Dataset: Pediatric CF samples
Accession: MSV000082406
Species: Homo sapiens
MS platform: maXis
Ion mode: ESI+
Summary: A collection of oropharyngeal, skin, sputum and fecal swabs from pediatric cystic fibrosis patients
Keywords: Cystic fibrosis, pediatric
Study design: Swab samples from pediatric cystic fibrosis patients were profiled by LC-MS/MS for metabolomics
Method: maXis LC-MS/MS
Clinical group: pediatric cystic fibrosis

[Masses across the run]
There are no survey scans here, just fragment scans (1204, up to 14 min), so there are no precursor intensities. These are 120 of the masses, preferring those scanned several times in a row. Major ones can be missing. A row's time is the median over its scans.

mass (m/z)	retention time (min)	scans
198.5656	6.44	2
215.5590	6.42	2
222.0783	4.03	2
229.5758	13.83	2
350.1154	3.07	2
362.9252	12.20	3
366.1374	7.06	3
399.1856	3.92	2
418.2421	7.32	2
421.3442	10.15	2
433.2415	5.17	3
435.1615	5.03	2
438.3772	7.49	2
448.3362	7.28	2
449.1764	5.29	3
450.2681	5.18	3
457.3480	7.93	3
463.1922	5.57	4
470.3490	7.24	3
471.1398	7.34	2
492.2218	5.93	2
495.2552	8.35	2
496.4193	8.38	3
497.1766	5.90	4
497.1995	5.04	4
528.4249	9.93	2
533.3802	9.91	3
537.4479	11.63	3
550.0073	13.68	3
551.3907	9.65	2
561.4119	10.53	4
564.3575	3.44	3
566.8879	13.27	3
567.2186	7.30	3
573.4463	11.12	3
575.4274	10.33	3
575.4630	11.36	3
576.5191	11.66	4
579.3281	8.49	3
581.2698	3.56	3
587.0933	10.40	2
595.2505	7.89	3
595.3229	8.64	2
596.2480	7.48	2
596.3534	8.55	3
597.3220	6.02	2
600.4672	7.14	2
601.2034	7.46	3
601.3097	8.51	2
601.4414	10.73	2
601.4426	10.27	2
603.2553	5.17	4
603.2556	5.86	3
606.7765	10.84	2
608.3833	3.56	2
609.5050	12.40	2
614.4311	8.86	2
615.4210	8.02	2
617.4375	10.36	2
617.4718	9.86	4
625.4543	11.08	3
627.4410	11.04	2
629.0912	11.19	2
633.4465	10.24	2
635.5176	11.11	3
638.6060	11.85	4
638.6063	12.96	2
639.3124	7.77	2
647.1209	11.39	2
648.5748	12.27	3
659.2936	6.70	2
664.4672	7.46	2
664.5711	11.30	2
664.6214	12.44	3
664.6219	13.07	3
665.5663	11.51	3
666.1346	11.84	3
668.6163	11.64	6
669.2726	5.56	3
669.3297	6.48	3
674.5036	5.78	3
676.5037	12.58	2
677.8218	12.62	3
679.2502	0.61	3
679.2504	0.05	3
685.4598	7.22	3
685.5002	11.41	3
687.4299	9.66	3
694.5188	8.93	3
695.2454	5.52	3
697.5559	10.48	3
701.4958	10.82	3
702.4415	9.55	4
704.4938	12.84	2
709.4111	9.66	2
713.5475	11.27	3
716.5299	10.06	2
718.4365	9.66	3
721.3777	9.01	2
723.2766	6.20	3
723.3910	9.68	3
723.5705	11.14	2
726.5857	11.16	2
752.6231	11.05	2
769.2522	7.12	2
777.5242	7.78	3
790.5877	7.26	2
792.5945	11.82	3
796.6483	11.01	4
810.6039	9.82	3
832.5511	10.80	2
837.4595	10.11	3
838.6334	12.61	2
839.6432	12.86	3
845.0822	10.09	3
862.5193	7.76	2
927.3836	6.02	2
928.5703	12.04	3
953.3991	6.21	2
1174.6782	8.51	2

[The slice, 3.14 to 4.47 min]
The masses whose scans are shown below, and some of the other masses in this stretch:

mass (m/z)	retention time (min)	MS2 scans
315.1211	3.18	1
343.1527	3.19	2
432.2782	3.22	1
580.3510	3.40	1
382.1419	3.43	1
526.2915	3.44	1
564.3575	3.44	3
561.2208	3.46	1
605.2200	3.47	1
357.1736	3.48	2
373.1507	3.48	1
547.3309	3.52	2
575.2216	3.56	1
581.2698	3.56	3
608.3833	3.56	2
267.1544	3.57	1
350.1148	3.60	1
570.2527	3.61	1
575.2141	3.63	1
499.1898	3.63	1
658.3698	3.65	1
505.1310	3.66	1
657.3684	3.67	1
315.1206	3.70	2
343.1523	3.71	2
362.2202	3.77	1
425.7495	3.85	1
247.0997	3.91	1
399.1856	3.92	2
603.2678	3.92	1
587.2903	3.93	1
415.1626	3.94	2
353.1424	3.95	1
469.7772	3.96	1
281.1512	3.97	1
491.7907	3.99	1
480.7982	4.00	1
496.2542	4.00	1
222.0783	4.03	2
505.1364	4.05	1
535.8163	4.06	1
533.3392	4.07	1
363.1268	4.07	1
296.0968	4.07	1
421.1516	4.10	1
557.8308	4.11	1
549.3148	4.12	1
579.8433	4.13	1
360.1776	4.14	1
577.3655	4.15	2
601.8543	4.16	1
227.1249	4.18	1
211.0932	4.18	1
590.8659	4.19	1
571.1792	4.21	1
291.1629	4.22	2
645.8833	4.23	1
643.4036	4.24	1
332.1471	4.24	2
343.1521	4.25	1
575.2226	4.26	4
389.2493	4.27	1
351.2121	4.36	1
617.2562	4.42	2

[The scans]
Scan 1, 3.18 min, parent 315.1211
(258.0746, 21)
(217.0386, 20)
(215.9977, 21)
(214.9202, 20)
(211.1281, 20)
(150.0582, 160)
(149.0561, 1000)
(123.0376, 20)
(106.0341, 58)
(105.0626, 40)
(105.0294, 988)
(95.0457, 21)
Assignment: The ion is C18H19O5+. This scan alone may not settle the call. Some main peaks are unassigned, so the spectrum may be mixed.

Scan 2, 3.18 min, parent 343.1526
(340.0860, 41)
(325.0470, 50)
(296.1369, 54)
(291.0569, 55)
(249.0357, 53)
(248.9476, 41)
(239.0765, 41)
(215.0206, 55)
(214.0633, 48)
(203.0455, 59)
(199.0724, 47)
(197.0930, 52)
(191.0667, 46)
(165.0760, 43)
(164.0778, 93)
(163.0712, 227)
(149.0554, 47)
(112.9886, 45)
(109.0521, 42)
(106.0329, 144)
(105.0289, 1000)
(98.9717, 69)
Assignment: The ion is C20H23O5+. Some main peaks are unassigned, so the spectrum may be mixed.

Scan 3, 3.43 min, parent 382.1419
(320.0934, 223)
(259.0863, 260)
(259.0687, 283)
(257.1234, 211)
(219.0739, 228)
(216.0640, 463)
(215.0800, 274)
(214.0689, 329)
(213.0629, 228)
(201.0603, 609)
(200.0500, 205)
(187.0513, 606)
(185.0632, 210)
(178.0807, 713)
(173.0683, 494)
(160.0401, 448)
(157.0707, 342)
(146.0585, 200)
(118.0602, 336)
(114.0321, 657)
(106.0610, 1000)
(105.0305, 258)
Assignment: Ion formula probably C17H24N3O5S+. Estimated probability 0.54.
Annotated peaks:
  118.0602 C3H8N3O2+
  185.0632 C9H13O2S+ loss of C8H11N3O3
  200.0500 C9H12O3S+•
  201.0603 C12H11NS+•
  213.0629 C9H11NO5+•
  214.0689 C13H12NS+ loss of C4H12N2O5
  215.0800 C12H11N2O2+ loss of C5H13NO3S
  257.1234 C16H19NS+•
  259.0863 C11H17NO4S+•
  320.0934 C16H18NO4S+ loss of CH6N2O
Structure candidates, most likely first:
  CC(=O)C(NC(=O)C(N)c1ccc(O)cc1)C1NC(C(=O)O)C(C)(C)S1 as [M+H]+ 0.08
  Phenethicillin, CC(Oc1ccccc1)C(=O)NC1C(=O)N2C1SC(C)(C)C2C(=O)O as [M+NH4]+ 0.07
  COC(=O)C1NC(C(NC(=O)C(N)c2ccccc2)C(=O)O)SC1(C)C as [M+H]+ (in silico) 0.03
  CC1(C)SC(CC(NC(=O)C(N)c2ccccc2)C(=O)O)NC1C(=O)O as [M+H]+ 0.03
  none of these 0.79

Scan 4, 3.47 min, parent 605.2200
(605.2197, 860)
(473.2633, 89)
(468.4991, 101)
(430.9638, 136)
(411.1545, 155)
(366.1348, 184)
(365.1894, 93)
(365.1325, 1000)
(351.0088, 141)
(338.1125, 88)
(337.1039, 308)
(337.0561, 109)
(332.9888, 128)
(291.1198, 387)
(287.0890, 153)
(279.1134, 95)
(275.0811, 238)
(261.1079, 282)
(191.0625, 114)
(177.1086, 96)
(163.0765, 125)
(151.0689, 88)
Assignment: Ion formula probably C28H38NaO13+. This scan alone may not settle the call.

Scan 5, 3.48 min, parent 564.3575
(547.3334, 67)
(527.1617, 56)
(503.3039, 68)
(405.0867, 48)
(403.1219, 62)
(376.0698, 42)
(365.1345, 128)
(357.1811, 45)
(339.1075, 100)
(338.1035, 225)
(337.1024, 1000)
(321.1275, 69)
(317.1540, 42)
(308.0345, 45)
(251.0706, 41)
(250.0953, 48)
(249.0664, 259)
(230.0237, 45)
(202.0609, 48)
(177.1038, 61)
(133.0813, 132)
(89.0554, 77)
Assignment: The ion is C24H54NO13+. This scan alone may not settle the call. Some main peaks are unassigned, so the spectrum may be mixed.

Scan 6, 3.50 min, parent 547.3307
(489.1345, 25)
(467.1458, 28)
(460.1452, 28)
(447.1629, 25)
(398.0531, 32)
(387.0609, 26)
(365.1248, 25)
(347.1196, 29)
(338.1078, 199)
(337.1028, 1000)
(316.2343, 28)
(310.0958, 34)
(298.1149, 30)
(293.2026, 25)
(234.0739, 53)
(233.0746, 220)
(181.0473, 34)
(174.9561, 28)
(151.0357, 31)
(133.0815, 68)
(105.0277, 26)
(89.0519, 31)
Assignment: Ion formula probably C24H51O13+. Another ion of the same compound would help confirm this. Some main peaks are unassigned, so the spectrum may be mixed.

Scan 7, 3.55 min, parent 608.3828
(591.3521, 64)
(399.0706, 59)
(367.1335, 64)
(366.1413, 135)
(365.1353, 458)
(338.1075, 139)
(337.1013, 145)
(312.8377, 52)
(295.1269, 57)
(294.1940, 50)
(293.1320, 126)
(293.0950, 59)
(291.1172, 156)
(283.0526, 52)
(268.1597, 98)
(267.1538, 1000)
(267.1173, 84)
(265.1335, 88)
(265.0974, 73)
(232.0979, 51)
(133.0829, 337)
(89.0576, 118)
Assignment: Ion formula probably C26H58NO14+. This scan alone may not settle the call. Some main peaks are unassigned, so the spectrum may be mixed.

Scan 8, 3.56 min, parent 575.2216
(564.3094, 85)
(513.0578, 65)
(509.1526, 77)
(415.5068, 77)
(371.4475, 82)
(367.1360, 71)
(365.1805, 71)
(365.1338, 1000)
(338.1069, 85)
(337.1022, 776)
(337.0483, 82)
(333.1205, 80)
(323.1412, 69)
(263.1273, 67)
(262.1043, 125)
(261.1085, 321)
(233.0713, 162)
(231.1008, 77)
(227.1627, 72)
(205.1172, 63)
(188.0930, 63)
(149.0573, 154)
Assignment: Ion C31H36NaO9+, likely [M+Na]+ of C31H36O9; structure open. This scan alone may not settle the call. Estimated probability 0.72.
Annotated peaks:
  149.0573 C7H10NaO2+
  227.1627 C13H23O3+
  231.1008 C14H15O3+
  261.1085 C13H18NaO4+
  263.1273 C15H19O4+
  337.1022 C18H18NaO5+
  365.1338 C20H22NaO5+
  365.1805 C16H29O9+

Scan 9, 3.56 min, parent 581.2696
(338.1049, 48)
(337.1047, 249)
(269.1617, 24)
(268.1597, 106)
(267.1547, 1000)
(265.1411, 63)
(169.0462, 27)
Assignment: Ion formula probably C31H42NaO9+. This scan alone may not settle the call. Estimated probability 0.72.
Annotated peaks:
  265.1411 C13H22NaO4+
  267.1547 C13H24NaO4+

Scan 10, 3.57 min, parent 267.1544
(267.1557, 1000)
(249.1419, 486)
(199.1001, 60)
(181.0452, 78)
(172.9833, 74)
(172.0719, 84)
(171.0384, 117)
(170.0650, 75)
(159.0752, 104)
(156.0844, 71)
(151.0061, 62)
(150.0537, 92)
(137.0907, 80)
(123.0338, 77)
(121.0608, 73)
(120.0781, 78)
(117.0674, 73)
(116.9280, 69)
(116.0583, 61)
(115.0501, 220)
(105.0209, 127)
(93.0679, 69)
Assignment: Ion formula probably C13H24NaO4+. This scan alone may not settle the call.

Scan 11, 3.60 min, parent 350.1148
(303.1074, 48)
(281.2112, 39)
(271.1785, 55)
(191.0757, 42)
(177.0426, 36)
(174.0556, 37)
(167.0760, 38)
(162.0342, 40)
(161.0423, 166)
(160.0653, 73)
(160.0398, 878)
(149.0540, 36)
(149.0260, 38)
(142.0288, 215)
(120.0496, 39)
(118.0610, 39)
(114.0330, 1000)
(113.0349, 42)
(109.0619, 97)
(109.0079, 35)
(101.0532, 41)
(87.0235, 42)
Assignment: Tentatively Ampicillin, CC1(C)SC2C(NC(=O)C(N)c3ccccc3)C(=O)N2C1C(=O)O or a related isomer (C16H19N3O4S, [M+H]+). Estimated probability 0.62. Likely class: Lactams.
Annotated peaks:
  113.0349 C4H5N2O2+
  160.0398 C9H6NO2+ loss of C7H14N2O2S

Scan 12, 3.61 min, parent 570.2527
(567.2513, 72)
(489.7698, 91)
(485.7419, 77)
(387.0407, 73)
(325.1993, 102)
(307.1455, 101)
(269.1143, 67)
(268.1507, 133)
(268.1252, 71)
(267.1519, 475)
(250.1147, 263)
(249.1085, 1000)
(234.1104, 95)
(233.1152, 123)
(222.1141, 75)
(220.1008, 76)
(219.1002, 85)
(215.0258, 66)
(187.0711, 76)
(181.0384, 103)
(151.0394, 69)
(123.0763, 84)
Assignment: The ion is C27H40NO12+. This scan alone may not settle the call. Some main peaks are unassigned, so the spectrum may be mixed.

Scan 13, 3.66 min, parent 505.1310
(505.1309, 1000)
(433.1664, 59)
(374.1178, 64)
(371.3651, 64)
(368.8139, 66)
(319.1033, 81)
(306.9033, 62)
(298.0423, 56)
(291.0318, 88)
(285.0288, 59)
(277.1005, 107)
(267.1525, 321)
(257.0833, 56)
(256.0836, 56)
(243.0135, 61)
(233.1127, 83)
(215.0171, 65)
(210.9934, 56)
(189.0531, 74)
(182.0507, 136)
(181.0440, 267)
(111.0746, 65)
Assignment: Ion formula probably C22H26NaO12+. This scan alone may not settle the call.

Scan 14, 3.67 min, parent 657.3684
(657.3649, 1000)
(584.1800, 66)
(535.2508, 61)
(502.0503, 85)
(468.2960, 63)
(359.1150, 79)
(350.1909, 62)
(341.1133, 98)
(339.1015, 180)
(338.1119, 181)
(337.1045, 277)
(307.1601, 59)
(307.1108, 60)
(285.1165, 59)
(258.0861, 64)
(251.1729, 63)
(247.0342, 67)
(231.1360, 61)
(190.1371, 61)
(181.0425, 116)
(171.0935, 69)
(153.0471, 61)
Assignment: Ion formula probably C28H58NaO15+. Another ion of the same compound would help confirm this.

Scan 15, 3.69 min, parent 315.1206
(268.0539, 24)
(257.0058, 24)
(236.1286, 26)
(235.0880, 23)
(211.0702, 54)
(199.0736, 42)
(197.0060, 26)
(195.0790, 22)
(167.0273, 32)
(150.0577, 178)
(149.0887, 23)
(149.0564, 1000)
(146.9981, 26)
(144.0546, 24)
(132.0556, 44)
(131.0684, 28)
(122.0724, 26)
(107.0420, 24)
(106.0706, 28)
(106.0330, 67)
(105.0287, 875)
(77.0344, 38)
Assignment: The ion is C18H19O5+. Some main peaks are unassigned, so the spectrum may be mixed.

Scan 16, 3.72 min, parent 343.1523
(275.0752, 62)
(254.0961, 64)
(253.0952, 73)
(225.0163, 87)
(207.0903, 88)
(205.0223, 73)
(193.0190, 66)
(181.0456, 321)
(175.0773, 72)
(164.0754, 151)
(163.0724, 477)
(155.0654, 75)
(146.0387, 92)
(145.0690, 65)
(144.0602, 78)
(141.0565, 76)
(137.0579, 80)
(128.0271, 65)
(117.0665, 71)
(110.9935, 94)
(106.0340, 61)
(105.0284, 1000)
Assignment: The ion is C20H23O5+. Some main peaks are unassigned, so the spectrum may be mixed.

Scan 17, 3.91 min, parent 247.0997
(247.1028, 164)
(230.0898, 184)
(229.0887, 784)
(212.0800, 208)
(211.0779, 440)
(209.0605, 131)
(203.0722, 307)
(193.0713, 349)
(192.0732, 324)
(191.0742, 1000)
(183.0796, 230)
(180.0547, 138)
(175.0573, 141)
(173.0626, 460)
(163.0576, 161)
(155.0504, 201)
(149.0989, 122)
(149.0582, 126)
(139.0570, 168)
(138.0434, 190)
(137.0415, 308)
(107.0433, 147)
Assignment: Neutral losses: H2O to 229.0887, 2 H2O to 211.0779. No confident formula. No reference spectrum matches.

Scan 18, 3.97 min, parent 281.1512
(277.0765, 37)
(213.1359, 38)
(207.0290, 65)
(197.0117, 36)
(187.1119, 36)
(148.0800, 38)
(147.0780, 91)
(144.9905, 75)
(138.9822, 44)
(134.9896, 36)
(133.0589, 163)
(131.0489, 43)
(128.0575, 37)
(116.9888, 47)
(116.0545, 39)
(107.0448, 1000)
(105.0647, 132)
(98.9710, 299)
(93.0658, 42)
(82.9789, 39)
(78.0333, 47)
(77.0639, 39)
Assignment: The ion is C19H21O2+. This scan alone may not settle the call. Some main peaks are unassigned, so the spectrum may be mixed.

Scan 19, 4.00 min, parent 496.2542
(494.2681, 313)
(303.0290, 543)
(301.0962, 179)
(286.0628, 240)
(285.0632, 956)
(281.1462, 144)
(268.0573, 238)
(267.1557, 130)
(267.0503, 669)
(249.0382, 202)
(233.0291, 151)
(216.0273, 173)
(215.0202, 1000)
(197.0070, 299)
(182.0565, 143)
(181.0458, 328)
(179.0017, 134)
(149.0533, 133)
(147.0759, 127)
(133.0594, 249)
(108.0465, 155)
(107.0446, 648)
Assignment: The ion is C25H38NO9+. This scan alone may not settle the call.

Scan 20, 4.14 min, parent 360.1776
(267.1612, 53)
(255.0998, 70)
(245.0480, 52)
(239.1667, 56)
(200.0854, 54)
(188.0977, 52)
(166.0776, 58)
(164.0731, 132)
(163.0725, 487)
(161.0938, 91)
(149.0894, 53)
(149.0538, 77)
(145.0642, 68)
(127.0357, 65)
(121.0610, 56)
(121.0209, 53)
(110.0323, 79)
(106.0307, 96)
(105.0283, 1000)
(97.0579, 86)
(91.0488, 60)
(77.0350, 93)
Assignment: Ion formula probably C20H26NO5+. This scan alone may not settle the call. Some main peaks are unassigned, so the spectrum may be mixed.

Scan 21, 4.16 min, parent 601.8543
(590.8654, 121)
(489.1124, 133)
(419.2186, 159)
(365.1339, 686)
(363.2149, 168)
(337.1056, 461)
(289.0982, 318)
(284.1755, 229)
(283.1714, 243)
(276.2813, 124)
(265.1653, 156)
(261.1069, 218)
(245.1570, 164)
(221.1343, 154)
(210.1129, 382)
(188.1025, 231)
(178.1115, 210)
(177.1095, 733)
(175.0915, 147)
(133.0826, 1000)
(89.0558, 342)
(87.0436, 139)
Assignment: Small ions: 87.0436 C4H7O2+. No confident formula. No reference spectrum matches.

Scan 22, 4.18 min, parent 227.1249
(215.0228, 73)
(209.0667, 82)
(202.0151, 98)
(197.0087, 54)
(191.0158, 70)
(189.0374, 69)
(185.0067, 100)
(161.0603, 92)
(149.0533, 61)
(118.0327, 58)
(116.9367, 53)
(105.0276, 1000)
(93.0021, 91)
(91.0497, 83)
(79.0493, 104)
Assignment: Ion formula probably C10H20NaO4+. Another ion of the same compound would help confirm this. Some main peaks are unassigned, so the spectrum may be mixed.

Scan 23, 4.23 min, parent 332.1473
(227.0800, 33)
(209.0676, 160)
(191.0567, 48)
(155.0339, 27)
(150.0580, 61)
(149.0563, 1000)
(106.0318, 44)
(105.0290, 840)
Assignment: The ion is C18H22NO5+. This scan alone may not settle the call. Some main peaks are unassigned, so the spectrum may be mixed.

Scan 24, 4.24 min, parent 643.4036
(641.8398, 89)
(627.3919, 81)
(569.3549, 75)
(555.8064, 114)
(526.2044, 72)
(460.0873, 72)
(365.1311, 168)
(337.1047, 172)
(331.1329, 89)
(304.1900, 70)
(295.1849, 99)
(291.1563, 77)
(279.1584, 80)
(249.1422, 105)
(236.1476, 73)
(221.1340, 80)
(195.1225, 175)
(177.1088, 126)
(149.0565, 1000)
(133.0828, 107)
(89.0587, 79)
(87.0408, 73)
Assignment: Ion formula probably C34H59O11+. This scan alone may not settle the call. Some main peaks are unassigned, so the spectrum may be mixed.

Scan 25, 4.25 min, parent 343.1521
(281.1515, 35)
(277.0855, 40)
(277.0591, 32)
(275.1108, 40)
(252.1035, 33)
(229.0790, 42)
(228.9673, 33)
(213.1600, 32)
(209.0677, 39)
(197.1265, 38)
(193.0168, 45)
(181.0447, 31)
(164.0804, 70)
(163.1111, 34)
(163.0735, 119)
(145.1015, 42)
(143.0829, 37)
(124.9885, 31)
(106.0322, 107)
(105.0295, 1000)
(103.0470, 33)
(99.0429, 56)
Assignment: The ion is C20H23O5+. Some main peaks are unassigned, so the spectrum may be mixed.

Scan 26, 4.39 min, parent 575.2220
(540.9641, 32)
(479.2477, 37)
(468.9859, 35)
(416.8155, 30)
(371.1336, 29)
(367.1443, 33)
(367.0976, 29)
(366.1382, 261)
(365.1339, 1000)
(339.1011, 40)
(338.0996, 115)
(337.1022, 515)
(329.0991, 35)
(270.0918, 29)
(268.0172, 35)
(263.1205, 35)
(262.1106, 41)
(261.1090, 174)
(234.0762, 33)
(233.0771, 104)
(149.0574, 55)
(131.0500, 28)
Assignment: Ion C31H36NaO9+, likely [M+Na]+ of C31H36O9; structure open. Estimated probability 0.76.
Annotated peaks:
  149.0574 C7H10NaO2+
  233.0771 C11H14NaO4+
  261.1090 C13H18NaO4+
  337.1022 C18H18NaO5+
  338.0996 C16H18O8+•
  365.1339 C20H22NaO5+

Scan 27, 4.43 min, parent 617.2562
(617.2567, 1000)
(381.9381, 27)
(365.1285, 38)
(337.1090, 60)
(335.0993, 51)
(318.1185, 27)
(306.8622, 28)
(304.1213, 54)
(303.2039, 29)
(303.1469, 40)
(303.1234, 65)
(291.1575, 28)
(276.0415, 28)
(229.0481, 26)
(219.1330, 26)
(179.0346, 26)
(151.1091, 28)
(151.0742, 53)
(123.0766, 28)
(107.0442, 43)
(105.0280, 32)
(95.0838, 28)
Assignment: Ion formula probably C30H42NaO12+. This scan alone may not settle the call.

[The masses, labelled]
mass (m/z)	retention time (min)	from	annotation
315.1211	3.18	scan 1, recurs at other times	probably C18H19O5+ (the spectrum may be mixed) (perhaps background, or a peak's tail)
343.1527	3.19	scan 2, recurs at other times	probably C20H23O5+ (the spectrum may be mixed) (perhaps background, or a peak's tail)
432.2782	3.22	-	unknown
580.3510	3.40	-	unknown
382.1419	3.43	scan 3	tentatively C17H24N3O5S+
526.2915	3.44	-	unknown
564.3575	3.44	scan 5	probably C24H54NO13+ (the spectrum may be mixed)
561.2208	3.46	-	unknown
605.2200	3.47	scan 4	tentatively C28H38NaO13+
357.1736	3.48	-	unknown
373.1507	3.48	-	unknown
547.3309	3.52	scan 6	tentatively C24H51O13+ (the spectrum may be mixed)
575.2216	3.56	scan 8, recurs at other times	probably C31H36O9 [M+Na]+ (perhaps background, or a peak's tail)
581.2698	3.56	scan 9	tentatively C31H42NaO9+
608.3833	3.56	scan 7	tentatively C26H58NO14+ (the spectrum may be mixed)
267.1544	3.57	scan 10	tentatively C13H24NaO4+
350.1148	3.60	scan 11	tentatively Ampicillin or an isomer, C16H19N3O4S [M+H]+
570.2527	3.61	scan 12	probably C27H40NO12+ (the spectrum may be mixed)
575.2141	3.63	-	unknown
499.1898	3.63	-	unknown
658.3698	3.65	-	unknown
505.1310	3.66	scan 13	tentatively C22H26NaO12+
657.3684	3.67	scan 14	tentatively C28H58NaO15+
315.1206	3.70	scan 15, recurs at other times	probably C18H19O5+ (the spectrum may be mixed) (perhaps background, or a peak's tail)
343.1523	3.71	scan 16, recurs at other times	probably C20H23O5+ (the spectrum may be mixed) (perhaps background, or a peak's tail)
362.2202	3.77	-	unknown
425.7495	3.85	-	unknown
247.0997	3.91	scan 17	unknown
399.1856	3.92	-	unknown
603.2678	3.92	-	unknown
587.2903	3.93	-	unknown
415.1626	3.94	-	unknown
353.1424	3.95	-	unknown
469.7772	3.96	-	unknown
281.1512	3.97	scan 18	probably C19H21O2+ (the spectrum may be mixed)
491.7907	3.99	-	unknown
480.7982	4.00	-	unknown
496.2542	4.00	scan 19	probably C25H38NO9+
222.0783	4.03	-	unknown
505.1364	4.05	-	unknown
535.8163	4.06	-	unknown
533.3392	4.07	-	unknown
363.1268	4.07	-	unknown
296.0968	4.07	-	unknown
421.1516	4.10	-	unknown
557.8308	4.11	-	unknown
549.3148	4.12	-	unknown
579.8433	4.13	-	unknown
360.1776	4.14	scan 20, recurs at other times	tentatively C20H26NO5+ (the spectrum may be mixed) (perhaps background, or a peak's tail)
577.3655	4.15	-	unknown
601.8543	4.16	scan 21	unknown
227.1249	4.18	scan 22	tentatively C10H20NaO4+ (the spectrum may be mixed)
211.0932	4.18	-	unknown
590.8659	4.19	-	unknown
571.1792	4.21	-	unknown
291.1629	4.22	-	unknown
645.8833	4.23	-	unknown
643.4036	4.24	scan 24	tentatively C34H59O11+ (the spectrum may be mixed)
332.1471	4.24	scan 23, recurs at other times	probably C18H22NO5+ (the spectrum may be mixed) (perhaps background, or a peak's tail)
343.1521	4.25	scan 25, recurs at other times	probably C20H23O5+ (the spectrum may be mixed) (perhaps background, or a peak's tail)
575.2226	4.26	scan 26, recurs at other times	probably C31H36O9 [M+Na]+ (perhaps background, or a peak's tail)
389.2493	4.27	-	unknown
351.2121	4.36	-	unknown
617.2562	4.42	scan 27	tentatively C30H42NaO12+